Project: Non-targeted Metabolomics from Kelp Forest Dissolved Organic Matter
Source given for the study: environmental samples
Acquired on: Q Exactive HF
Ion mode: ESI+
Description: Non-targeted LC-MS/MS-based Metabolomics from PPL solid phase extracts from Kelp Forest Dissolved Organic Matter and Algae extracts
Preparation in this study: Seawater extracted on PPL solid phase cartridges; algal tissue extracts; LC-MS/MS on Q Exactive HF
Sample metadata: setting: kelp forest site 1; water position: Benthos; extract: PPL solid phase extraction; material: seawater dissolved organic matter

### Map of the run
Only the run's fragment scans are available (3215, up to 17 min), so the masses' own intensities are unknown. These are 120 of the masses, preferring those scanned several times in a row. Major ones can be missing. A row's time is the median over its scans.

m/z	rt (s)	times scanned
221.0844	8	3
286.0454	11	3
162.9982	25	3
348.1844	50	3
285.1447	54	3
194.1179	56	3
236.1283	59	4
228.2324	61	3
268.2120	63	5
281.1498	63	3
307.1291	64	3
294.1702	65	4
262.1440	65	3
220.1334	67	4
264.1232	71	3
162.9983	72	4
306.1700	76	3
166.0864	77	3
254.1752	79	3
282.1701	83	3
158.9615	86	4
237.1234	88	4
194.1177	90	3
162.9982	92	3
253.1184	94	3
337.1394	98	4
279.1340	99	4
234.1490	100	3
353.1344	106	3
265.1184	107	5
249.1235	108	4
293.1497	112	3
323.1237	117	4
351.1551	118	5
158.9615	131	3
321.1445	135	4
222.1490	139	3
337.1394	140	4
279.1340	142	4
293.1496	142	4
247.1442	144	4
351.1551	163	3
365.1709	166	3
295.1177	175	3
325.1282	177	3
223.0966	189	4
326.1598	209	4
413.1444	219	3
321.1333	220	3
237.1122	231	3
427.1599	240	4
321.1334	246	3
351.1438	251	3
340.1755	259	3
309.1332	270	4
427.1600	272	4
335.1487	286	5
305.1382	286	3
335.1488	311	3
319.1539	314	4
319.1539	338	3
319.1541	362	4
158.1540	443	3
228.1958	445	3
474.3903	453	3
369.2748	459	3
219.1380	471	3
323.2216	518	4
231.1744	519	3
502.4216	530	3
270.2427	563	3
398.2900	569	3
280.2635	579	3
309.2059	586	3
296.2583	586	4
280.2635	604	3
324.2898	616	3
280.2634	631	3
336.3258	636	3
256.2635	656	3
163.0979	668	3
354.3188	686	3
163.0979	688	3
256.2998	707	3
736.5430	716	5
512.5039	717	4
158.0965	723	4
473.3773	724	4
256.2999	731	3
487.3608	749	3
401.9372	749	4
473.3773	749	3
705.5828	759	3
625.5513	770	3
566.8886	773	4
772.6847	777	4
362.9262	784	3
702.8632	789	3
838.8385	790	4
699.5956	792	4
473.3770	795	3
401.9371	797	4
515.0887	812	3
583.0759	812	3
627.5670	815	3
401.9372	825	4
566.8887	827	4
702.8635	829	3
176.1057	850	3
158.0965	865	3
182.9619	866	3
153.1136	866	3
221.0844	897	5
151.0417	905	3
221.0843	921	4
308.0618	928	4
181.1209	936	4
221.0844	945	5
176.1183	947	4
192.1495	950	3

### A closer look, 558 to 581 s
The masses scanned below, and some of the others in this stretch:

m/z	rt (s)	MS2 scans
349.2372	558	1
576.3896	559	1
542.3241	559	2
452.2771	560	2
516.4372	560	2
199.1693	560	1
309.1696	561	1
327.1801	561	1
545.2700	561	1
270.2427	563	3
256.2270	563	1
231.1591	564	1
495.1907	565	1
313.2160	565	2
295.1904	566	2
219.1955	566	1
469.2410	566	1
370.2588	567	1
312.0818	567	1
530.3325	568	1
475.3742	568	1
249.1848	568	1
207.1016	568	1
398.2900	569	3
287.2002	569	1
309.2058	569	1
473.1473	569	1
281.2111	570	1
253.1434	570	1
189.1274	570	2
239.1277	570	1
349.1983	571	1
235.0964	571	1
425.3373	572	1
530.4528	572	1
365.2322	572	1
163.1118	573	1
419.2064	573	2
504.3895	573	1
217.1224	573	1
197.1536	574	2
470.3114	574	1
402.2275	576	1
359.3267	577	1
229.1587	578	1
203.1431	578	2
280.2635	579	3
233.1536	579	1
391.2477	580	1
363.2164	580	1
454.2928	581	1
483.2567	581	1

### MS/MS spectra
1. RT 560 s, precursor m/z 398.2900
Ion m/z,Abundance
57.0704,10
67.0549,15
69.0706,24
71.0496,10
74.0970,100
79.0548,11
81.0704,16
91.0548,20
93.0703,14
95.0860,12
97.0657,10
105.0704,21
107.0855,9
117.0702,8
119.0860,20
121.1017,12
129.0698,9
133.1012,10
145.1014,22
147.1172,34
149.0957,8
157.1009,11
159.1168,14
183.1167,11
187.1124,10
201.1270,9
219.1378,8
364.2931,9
Composition C22H40NO5+; not identified further. (p = 1.00).
Peak assignments: m/z 201.1270 C14H17O+ | m/z 187.1124 C13H15O+ | m/z 183.1167 C14H15+ | m/z 159.1168 C12H15+ | m/z 157.1009 C12H13+ | m/z 149.0957 C10H13O+ | m/z 147.1172 C11H15+ | m/z 145.1014 C11H13+ | m/z 133.1012 C10H13+ | m/z 129.0698 C10H9+ | m/z 121.1017 C9H13+ | m/z 119.0860 C9H11+ | m/z 117.0702 C9H9+ | m/z 107.0855 C8H11+ | m/z 105.0704 C8H9+ | m/z 97.0657 C6H9O+ | m/z 95.0860 C7H11+ | m/z 93.0703 C7H9+ | m/z 91.0548 C7H7+ | m/z 81.0704 C6H9+ | m/z 79.0548 C6H7+ | m/z 71.0496 C4H7O+ | m/z 69.0706 C5H9+ | m/z 67.0549 C5H7+ | m/z 57.0704 C4H9+

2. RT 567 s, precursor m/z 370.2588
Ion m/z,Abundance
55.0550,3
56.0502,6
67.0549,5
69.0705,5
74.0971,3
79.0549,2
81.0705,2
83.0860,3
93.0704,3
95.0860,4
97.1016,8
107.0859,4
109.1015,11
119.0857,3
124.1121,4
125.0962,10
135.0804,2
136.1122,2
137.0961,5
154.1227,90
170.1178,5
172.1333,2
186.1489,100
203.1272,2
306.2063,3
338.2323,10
Likely formula C20H35NO5 ([M+H]+, ion C20H36NO5+). (p = 0.92).
Peak assignments: m/z 186.1489 C10H20NO2+ (C10H16O3 lost) | m/z 170.1178 C9H16NO2+ | m/z 154.1227 C9H16NO+ | m/z 137.0961 C9H13O+ | m/z 125.0962 C8H13O+ | m/z 124.1121 C8H14N+ | m/z 109.1015 C8H13+ | m/z 97.1016 C7H13+ | m/z 95.0860 C7H11+ | m/z 69.0705 C5H9+ | m/z 67.0549 C5H7+ | m/z 56.0502 C3H6N+

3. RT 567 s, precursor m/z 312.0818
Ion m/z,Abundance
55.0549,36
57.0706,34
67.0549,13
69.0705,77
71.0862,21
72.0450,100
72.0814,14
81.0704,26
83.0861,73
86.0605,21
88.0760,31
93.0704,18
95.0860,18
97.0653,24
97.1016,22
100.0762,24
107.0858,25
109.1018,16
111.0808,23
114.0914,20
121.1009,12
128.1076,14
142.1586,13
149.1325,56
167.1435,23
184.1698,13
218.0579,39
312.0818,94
Small ions: 114.0914 C6H12NO+, 111.0808 C7H11O+, 109.1018 C8H13+, 107.0858 C8H11+, 100.0762 C5H10NO+, 97.1016 C7H13+, 97.0653 C6H9O+, 95.0860 C7H11+, 93.0704 C7H9+, 88.0760 C4H10NO+, 86.0605 C4H8NO+, 83.0861 C6H11+, 81.0704 C6H9+, 72.0814 C4H10N+, 72.0450 C3H6NO+, 71.0862 C5H11+, 69.0705 C5H9+, 67.0549 C5H7+. Tentative formulas, best first: C8H20NNaO8P+ 0.19; C15H19ClNO2S+ 0.18. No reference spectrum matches.

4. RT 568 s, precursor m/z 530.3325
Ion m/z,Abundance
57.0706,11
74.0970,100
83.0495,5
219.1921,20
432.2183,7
Ion formula probably C27H48NO9+. (p = 0.51).
Peak assignments: m/z 83.0495 C5H7O+ | m/z 74.0970 C4H12N+ | m/z 57.0706 C4H9+

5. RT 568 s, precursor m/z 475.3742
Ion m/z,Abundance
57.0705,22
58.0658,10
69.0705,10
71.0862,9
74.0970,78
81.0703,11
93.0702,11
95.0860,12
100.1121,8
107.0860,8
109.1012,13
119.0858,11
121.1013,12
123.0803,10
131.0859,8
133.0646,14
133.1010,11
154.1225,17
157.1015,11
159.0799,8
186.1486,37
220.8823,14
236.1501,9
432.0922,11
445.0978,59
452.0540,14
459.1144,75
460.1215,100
Small ions: 157.1015 C12H13+, 131.0859 C10H11+, 123.0803 C8H11O+, 121.1013 C9H13+, 119.0858 C9H11+, 109.1012 C8H13+, 107.0860 C8H11+, 100.1121 C6H14N+, 95.0860 C7H11+, 93.0702 C7H9+, 81.0703 C6H9+, 74.0970 C4H12N+, 71.0862 C5H11+, 69.0705 C5H9+, 57.0705 C4H9+. Formula: undetermined. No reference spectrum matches.

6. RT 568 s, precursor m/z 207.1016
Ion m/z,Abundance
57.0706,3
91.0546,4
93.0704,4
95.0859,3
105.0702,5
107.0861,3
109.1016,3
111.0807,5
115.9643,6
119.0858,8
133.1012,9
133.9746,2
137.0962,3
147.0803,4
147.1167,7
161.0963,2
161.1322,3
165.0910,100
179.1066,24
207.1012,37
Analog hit: 3-(2-hydroxyphenyl)propanoate | O=C(O)CCc1ccccc1O | [M+H-H2O]+ | delta +58.0419 | +C3H6O. Ion formula C12H15O3+. Treat the relationship as a lead only.
Peak assignments: m/z 207.1012 C12H15O3+ precursor | m/z 179.1066 C11H15O2+ (CO lost) | m/z 165.0910 C10H13O2+ (C2H2O lost) | m/z 161.0963 C11H13O+ (CH2O2 lost) | m/z 137.0962 C9H13O+ (C3H2O2 lost) | m/z 111.0807 C7H11O+ (C5H4O2 lost) | m/z 93.0704 C7H9+ (C5H6O3 lost) | m/z 91.0546 C7H7+ (C5H8O3 lost)

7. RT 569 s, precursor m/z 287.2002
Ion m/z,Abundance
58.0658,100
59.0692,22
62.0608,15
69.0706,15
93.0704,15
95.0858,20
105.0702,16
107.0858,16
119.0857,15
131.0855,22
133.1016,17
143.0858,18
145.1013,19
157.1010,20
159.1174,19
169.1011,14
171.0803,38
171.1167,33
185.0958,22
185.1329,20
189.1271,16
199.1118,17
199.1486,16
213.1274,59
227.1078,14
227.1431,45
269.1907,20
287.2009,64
Likely formula C19H26O2 ([M+H]+, ion C19H27O2+). (p = 0.72).
Candidates for C19H26O2 [M+H]+, with the chance of each: C=C1CCC=C(C)CCC2C(=CC=CCC)C(=O)OCC12 (in silico): 11% | C=CCCC1=C2C(=O)C(C)(C)CCC2C(O)C(=C)C12CC2: 4% | C=C1C(=O)OC2C1CCC(=C)C1CC(C(C)(C)C)C(=C)C12: 4% | CC1=CCC=CC=CC(C(C)C)CCC2=CC(C1)OC2=O: 4% | C=CC1(C)CCC2C(=C3CC4C(C)(C(=O)O)CCCC324)C1: 3% | something else: 74%
Peak assignments: m/z 287.2009 C19H27O2+ precursor | m/z 269.1907 C19H25O+ (H2O lost) | m/z 227.1431 C16H19O+ (C3H8O lost) | m/z 213.1274 C15H17O+ (C4H10O lost) | m/z 199.1486 C15H19+ (C4H8O2 lost) | m/z 199.1118 C14H15O+ (C5H12O lost) | m/z 189.1271 C13H17O+ (C6H10O lost) | m/z 185.1329 C14H17+ (C5H10O2 lost) | m/z 185.0958 C13H13O+ (C6H14O lost) | m/z 171.1167 C13H15+ (C6H12O2 lost) | m/z 171.0803 C12H11O+ (C7H16O lost) | m/z 169.1011 C13H13+ (C6H14O2 lost) | m/z 159.1174 C12H15+ (C7H12O2 lost) | m/z 157.1010 C12H13+ (C7H14O2 lost) | m/z 145.1013 C11H13+ (C8H14O2 lost) | m/z 143.0858 C11H11+ (C8H16O2 lost) | m/z 133.1016 C10H13+ (C9H14O2 lost) | m/z 131.0855 C10H11+ (C9H16O2 lost) | m/z 119.0857 C9H11+ (C10H16O2 lost) | m/z 107.0858 C8H11+ (C11H16O2 lost) | m/z 105.0702 C8H9+ (C11H18O2 lost) | m/z 95.0858 C7H11+ (C12H16O2 lost) | m/z 93.0704 C7H9+ (C12H18O2 lost) | m/z 69.0706 C5H9+

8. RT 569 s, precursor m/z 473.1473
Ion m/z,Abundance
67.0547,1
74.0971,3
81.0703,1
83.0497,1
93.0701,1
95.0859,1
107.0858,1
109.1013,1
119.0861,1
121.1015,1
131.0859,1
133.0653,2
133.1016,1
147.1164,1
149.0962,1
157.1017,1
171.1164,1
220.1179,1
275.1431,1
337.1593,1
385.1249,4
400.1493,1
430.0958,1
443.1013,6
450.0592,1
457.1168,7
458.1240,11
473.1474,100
Small ions: 157.1017 C12H13+, 149.0962 C10H13O+, 133.1016 C10H13+, 131.0859 C10H11+, 121.1015 C9H13+, 119.0861 C9H11+, 109.1013 C8H13+, 107.0858 C8H11+, 95.0859 C7H11+, 93.0701 C7H9+, 83.0497 C5H7O+, 81.0703 C6H9+, 74.0971 C4H12N+, 67.0547 C5H7+. Formula: undetermined. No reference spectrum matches.

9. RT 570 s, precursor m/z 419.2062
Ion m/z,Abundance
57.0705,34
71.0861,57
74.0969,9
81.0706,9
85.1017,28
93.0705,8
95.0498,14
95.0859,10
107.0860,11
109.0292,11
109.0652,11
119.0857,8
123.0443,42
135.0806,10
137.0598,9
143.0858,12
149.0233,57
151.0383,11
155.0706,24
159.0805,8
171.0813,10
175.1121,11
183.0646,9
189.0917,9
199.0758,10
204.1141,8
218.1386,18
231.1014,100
Ion formula probably C23H31O7+. (p = 0.89).
Peak assignments: m/z 231.1014 C14H15O3+ (C9H16O4 lost) | m/z 199.0758 C13H11O2+ | m/z 189.0917 C12H13O2+ | m/z 175.1121 C12H15O+ | m/z 171.0813 C12H11O+ | m/z 159.0805 C11H11O+ | m/z 155.0706 C8H11O3+ | m/z 149.0233 C8H5O3+ | m/z 143.0858 C11H11+ | m/z 137.0598 C8H9O2+ | m/z 135.0806 C9H11O+ | m/z 123.0443 C7H7O2+ | m/z 119.0857 C9H11+ | m/z 109.0652 C7H9O+ | m/z 109.0292 C6H5O2+ | m/z 107.0860 C8H11+ | m/z 95.0859 C7H11+ | m/z 95.0498 C6H7O+ | m/z 93.0705 C7H9+ | m/z 85.1017 C6H13+ | m/z 81.0706 C6H9+ | m/z 71.0861 C5H11+ | m/z 57.0705 C4H9+

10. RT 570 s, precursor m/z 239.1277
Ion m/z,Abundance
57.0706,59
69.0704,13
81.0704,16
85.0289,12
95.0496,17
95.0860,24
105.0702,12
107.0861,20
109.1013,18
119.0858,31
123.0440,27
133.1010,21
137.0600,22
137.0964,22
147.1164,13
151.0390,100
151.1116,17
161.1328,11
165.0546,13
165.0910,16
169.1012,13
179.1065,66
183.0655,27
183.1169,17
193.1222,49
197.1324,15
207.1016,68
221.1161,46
Likely formula C13H18O4 ([M+H]+, ion C13H19O4+). (p = 0.85).
Peak assignments: m/z 207.1016 C12H15O3+ (CH4O lost) | m/z 193.1222 C12H17O2+ (CH2O2 lost) | m/z 183.0655 C9H11O4+ (C4H8 lost) | m/z 179.1065 C11H15O2+ (C2H4O2 lost) | m/z 165.0910 C10H13O2+ (C3H6O2 lost) | m/z 165.0546 C9H9O3+ (C4H10O lost) | m/z 161.1328 C12H17+ (CH2O4 lost) | m/z 151.1116 C10H15O+ (C3H4O3 lost) | m/z 151.0390 C8H7O3+ (C5H12O lost) | m/z 147.1164 C11H15+ (C2H4O4 lost) | m/z 137.0964 C9H13O+ (C4H6O3 lost) | m/z 137.0600 C8H9O2+ (C5H10O2 lost) | m/z 133.1010 C10H13+ (C3H6O4 lost) | m/z 123.0440 C7H7O2+ (C6H12O2 lost) | m/z 119.0858 C9H11+ (C4H8O4 lost) | m/z 109.1013 C8H13+ (C5H6O4 lost) | m/z 107.0861 C8H11+ (C5H8O4 lost) | m/z 105.0702 C8H9+ (C5H10O4 lost) | m/z 95.0860 C7H11+ (C6H8O4 lost) | m/z 95.0496 C6H7O+ (C7H12O3 lost) | m/z 85.0289 C4H5O2+ (C9H14O2 lost) | m/z 81.0704 C6H9+ (C7H10O4 lost) | m/z 69.0704 C5H9+ (C8H10O4 lost) | m/z 57.0706 C4H9+ (C9H10O4 lost)

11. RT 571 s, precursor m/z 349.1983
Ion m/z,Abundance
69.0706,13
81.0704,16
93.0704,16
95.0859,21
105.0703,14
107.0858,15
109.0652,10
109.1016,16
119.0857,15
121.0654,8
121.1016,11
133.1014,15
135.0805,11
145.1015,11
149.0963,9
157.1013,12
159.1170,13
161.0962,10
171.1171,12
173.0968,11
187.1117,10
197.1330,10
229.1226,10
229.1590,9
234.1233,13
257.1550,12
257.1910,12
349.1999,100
Ion formula probably C18H30NaO5+. This scan alone may not settle the call. (p = 0.72).
Peak assignments: m/z 349.1999 C18H30NaO5+ precursor | m/z 257.1910 C18H25O+ | m/z 257.1550 C17H21O2+ | m/z 229.1590 C16H21O+ | m/z 229.1226 C15H17O2+ | m/z 197.1330 C15H17+ | m/z 187.1117 C13H15O+ | m/z 173.0968 C12H13O+ | m/z 171.1171 C13H15+ | m/z 161.0962 C11H13O+ | m/z 159.1170 C12H15+ | m/z 157.1013 C12H13+ | m/z 149.0963 C10H13O+ | m/z 145.1015 C11H13+ | m/z 135.0805 C9H11O+ | m/z 133.1014 C10H13+ | m/z 121.1016 C9H13+ | m/z 121.0654 C8H9O+ | m/z 119.0857 C9H11+ | m/z 109.1016 C8H13+ | m/z 109.0652 C7H9O+ | m/z 107.0858 C8H11+ | m/z 105.0703 C8H9+ | m/z 95.0859 C7H11+ | m/z 93.0704 C7H9+ | m/z 81.0704 C6H9+ | m/z 69.0706 C5H9+

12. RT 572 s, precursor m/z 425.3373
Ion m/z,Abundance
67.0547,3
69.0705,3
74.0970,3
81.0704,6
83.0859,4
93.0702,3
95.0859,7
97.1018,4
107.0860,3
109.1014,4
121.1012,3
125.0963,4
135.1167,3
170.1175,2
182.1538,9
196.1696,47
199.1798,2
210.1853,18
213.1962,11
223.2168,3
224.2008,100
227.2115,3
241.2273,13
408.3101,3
Likely formula C24H44N2O4 ([M+H]+, ion C24H45N2O4+). (p = 0.78).
Peak assignments: m/z 241.2273 C14H29N2O+ (C10H16O3 lost) | m/z 224.2008 C14H26NO+ | m/z 213.1962 C12H25N2O+ | m/z 210.1853 C13H24NO+ | m/z 196.1696 C12H22NO+ | m/z 182.1538 C11H20NO+ | m/z 125.0963 C8H13O+ | m/z 95.0859 C7H11+ | m/z 81.0704 C6H9+

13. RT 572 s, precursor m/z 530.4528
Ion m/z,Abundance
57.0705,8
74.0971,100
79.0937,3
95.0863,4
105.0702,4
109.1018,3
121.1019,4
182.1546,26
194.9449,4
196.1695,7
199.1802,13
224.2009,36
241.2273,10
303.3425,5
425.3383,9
Small ions: 74.0971 C4H12N+, 57.0705 C4H9+. Tentative formulas, best first: C29H60N3O5+ 0.20. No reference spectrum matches.

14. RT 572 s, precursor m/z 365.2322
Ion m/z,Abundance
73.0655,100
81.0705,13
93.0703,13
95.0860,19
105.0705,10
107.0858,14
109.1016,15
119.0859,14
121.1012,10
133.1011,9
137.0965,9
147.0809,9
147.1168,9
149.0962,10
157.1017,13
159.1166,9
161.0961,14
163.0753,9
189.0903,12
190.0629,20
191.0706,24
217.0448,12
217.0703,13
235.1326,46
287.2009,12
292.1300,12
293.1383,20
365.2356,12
Composition C21H33O5+; not identified further. (p = 0.99).
Peak assignments: m/z 365.2356 C21H33O5+ precursor | m/z 293.1383 C16H21O5+ (C5H12 lost) | m/z 287.2009 C19H27O2+ (C2H6O3 lost) | m/z 235.1326 C14H19O3+ (C7H14O2 lost) | m/z 191.0706 C11H11O3+ (C10H22O2 lost) | m/z 190.0629 C11H10O3+• | m/z 163.0753 C10H11O2+ | m/z 161.0961 C11H13O+ | m/z 159.1166 C12H15+ | m/z 157.1017 C12H13+ | m/z 149.0962 C10H13O+ | m/z 147.1168 C11H15+ | m/z 147.0809 C10H11O+ | m/z 137.0965 C9H13O+ | m/z 133.1011 C10H13+ | m/z 121.1012 C9H13+ | m/z 119.0859 C9H11+ | m/z 109.1016 C8H13+ | m/z 107.0858 C8H11+ | m/z 105.0705 C8H9+ | m/z 95.0860 C7H11+ | m/z 93.0703 C7H9+ | m/z 81.0705 C6H9+ | m/z 73.0655 C4H9O+

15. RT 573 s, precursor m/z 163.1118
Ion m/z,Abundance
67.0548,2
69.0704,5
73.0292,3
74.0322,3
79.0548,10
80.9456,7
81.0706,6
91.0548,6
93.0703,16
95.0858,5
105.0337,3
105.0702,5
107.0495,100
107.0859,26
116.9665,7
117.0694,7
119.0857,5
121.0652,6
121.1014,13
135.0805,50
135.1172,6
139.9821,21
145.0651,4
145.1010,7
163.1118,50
Composition C11H15O+; not identified further. (p = 1.00).
Peak assignments: m/z 163.1118 C11H15O+ precursor | m/z 145.1010 C11H13+ (H2O lost) | m/z 135.1172 C10H15+ (CO lost) | m/z 135.0805 C9H11O+ (C2H4 lost) | m/z 121.1014 C9H13+ (C2H2O lost) | m/z 121.0652 C8H9O+ (C3H6 lost) | m/z 119.0857 C9H11+ (C2H4O lost) | m/z 117.0694 C9H9+ (C2H6O lost) | m/z 107.0859 C8H11+ (C3H4O lost) | m/z 107.0495 C7H7O+ (C4H8 lost) | m/z 105.0702 C8H9+ (C3H6O lost) | m/z 95.0858 C7H11+ (C4H4O lost) | m/z 93.0703 C7H9+ (C4H6O lost) | m/z 91.0548 C7H7+ (C4H8O lost) | m/z 81.0706 C6H9+ (C5H6O lost) | m/z 79.0548 C6H7+ (C5H8O lost) | m/z 69.0704 C5H9+ (C6H6O lost)

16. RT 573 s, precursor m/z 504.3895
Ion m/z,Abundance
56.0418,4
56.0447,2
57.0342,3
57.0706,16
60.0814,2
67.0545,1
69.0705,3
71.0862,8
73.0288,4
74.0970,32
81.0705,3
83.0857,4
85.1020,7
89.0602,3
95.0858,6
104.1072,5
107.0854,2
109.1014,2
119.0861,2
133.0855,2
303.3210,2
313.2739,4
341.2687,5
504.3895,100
Ion formula probably C27H54NO7+. (p = 0.59).
Peak assignments: m/z 504.3895 C27H54NO7+ precursor | m/z 341.2687 C20H37O4+ (C7H17NO3 lost) | m/z 313.2739 C19H37O3+ (C8H17NO4 lost) | m/z 119.0861 C9H11+ | m/z 109.1014 C8H13+ | m/z 107.0854 C8H11+ | m/z 104.1072 C5H14NO+ | m/z 95.0858 C7H11+ | m/z 85.1020 C6H13+ | m/z 83.0857 C6H11+ | m/z 81.0705 C6H9+ | m/z 74.0970 C4H12N+ | m/z 73.0288 C3H5O2+ | m/z 71.0862 C5H11+ | m/z 69.0705 C5H9+ | m/z 67.0545 C5H7+ | m/z 60.0814 C3H10N+ | m/z 57.0706 C4H9+ | m/z 57.0342 C3H5O+

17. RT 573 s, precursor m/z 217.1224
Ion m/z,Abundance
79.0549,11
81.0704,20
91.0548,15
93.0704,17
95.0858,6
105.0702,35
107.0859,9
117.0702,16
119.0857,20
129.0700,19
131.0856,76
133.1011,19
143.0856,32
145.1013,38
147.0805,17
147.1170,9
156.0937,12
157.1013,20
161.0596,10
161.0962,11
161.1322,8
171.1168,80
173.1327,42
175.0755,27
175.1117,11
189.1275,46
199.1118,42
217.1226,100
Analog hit: parthenolide | C=C1C(=O)OC2C1CCC(C)=CCCC1(C)OC21 | [M+H-H2O]+ | delta -14.0157 | -CH2. Ion formula C14H17O2+. The scaffold is a hypothesis.
Peak assignments: m/z 217.1226 C14H17O2+ precursor | m/z 199.1118 C14H15O+ (H2O lost) | m/z 189.1275 C13H17O+ (CO lost) | m/z 175.1117 C12H15O+ (C2H2O lost) | m/z 175.0755 C11H11O2+ (C3H6 lost) | m/z 173.1327 C13H17+ (CO2 lost) | m/z 171.1168 C13H15+ (CH2O2 lost) | m/z 161.0962 C11H13O+ (C3H4O lost) | m/z 161.0596 C10H9O2+ (C4H8 lost) | m/z 157.1013 C12H13+ (C2H4O2 lost) | m/z 156.0937 C12H12+• | m/z 147.0805 C10H11O+ (C4H6O lost) | m/z 145.1013 C11H13+ (C3H4O2 lost) | m/z 143.0856 C11H11+ (C3H6O2 lost) | m/z 133.1011 C10H13+ (C4H4O2 lost) | m/z 131.0856 C10H11+ (C4H6O2 lost) | m/z 129.0700 C10H9+ (C4H8O2 lost) | m/z 119.0857 C9H11+ (C5H6O2 lost) | m/z 117.0702 C9H9+ (C5H8O2 lost) | m/z 107.0859 C8H11+ (C6H6O2 lost) | m/z 105.0702 C8H9+ (C6H8O2 lost) | m/z 95.0858 C7H11+ (C7H6O2 lost) | m/z 93.0704 C7H9+ (C7H8O2 lost) | m/z 91.0548 C7H7+ (C7H10O2 lost) | m/z 81.0704 C6H9+ (C8H8O2 lost) | m/z 79.0549 C6H7+ (C8H10O2 lost)

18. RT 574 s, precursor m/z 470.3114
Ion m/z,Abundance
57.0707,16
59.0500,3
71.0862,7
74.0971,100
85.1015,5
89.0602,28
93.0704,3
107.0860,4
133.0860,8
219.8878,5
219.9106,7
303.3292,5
Tentative formulas, best first: C25H44NO7+ 0.76. Assuming C25H44NO7+: fragments: 107.0860 C8H11+, 85.1015 C6H13+, 74.0971 C4H12N+, 71.0862 C5H11+, 57.0707 C4H9+. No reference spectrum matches.

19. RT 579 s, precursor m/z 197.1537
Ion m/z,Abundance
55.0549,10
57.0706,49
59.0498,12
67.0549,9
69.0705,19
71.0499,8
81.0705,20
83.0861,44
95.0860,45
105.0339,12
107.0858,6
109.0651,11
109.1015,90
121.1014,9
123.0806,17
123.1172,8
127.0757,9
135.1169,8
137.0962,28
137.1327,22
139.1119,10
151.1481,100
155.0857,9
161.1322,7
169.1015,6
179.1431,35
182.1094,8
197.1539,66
Likely formula C12H20O2 ([M+H]+, ion C12H21O2+). (p = 0.80).
Peak assignments: m/z 197.1539 C12H21O2+ precursor | m/z 179.1431 C12H19O+ (H2O lost) | m/z 161.1322 C12H17+ (2 H2O lost) | m/z 151.1481 C11H19+ (CH2O2 lost) | m/z 139.1119 C9H15O+ (C3H6O lost) | m/z 137.1327 C10H17+ (C2H4O2 lost) | m/z 137.0962 C9H13O+ (C3H8O lost) | m/z 135.1169 C10H15+ (C2H6O2 lost) | m/z 127.0757 C7H11O2+ (C5H10 lost) | m/z 123.1172 C9H15+ (C3H6O2 lost) | m/z 123.0806 C8H11O+ (C4H10O lost) | m/z 121.1014 C9H13+ (C3H8O2 lost) | m/z 109.1015 C8H13+ (C4H8O2 lost) | m/z 109.0651 C7H9O+ (C5H12O lost) | m/z 107.0858 C8H11+ (C4H10O2 lost) | m/z 95.0860 C7H11+ (C5H10O2 lost) | m/z 83.0861 C6H11+ (C6H10O2 lost) | m/z 81.0705 C6H9+ (C6H12O2 lost) | m/z 71.0499 C4H7O+ (C8H14O lost) | m/z 69.0705 C5H9+ (C7H12O2 lost) | m/z 67.0549 C5H7+ (C7H14O2 lost) | m/z 59.0498 C3H7O+ (C9H14O lost) | m/z 57.0706 C4H9+ (C8H12O2 lost) | m/z 55.0549 C4H7+ (C8H14O2 lost)

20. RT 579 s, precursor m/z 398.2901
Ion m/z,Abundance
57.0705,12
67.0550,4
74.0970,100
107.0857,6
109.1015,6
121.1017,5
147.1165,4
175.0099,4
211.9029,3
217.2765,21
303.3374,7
Composition C22H40NO5+; not identified further. (p = 0.93).
Peak assignments: m/z 121.1017 C9H13+ | m/z 109.1015 C8H13+ | m/z 107.0857 C8H11+ | m/z 74.0970 C4H12N+ | m/z 67.0550 C5H7+ | m/z 57.0705 C4H9+

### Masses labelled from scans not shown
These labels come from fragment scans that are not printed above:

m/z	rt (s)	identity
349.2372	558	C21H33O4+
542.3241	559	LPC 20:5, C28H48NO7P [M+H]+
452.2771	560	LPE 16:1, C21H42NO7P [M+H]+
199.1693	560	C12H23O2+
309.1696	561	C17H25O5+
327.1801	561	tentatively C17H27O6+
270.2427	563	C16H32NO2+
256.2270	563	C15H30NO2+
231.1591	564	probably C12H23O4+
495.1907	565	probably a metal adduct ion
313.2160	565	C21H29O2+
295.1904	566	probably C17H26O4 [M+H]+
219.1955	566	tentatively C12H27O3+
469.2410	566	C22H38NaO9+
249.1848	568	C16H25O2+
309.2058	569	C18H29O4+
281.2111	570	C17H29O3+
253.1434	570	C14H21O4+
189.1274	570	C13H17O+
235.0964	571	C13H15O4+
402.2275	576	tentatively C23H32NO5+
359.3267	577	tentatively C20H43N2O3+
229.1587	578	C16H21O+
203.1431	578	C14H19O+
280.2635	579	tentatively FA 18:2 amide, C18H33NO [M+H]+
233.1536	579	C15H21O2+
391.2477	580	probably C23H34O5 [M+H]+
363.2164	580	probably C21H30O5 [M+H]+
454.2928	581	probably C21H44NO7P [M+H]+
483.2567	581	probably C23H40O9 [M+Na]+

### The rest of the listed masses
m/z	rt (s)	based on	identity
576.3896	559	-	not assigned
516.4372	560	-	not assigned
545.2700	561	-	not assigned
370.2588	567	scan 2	probably C20H35NO5 [M+H]+
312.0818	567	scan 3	not assigned
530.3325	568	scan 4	tentatively C27H48NO9+
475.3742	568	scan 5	not assigned
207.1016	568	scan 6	C12H15O3+
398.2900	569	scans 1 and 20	C22H40NO5+
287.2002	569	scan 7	probably C19H26O2 [M+H]+
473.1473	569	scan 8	not assigned
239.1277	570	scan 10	probably C13H18O4 [M+H]+
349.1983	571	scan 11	tentatively C18H30NaO5+
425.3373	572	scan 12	probably C24H44N2O4 [M+H]+
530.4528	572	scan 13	not assigned
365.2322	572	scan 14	C21H33O5+
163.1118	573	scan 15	C11H15O+
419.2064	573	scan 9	tentatively C23H31O7+
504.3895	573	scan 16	tentatively C27H54NO7+
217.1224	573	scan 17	C14H17O2+
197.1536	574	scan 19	probably C12H20O2 [M+H]+
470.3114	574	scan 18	not assigned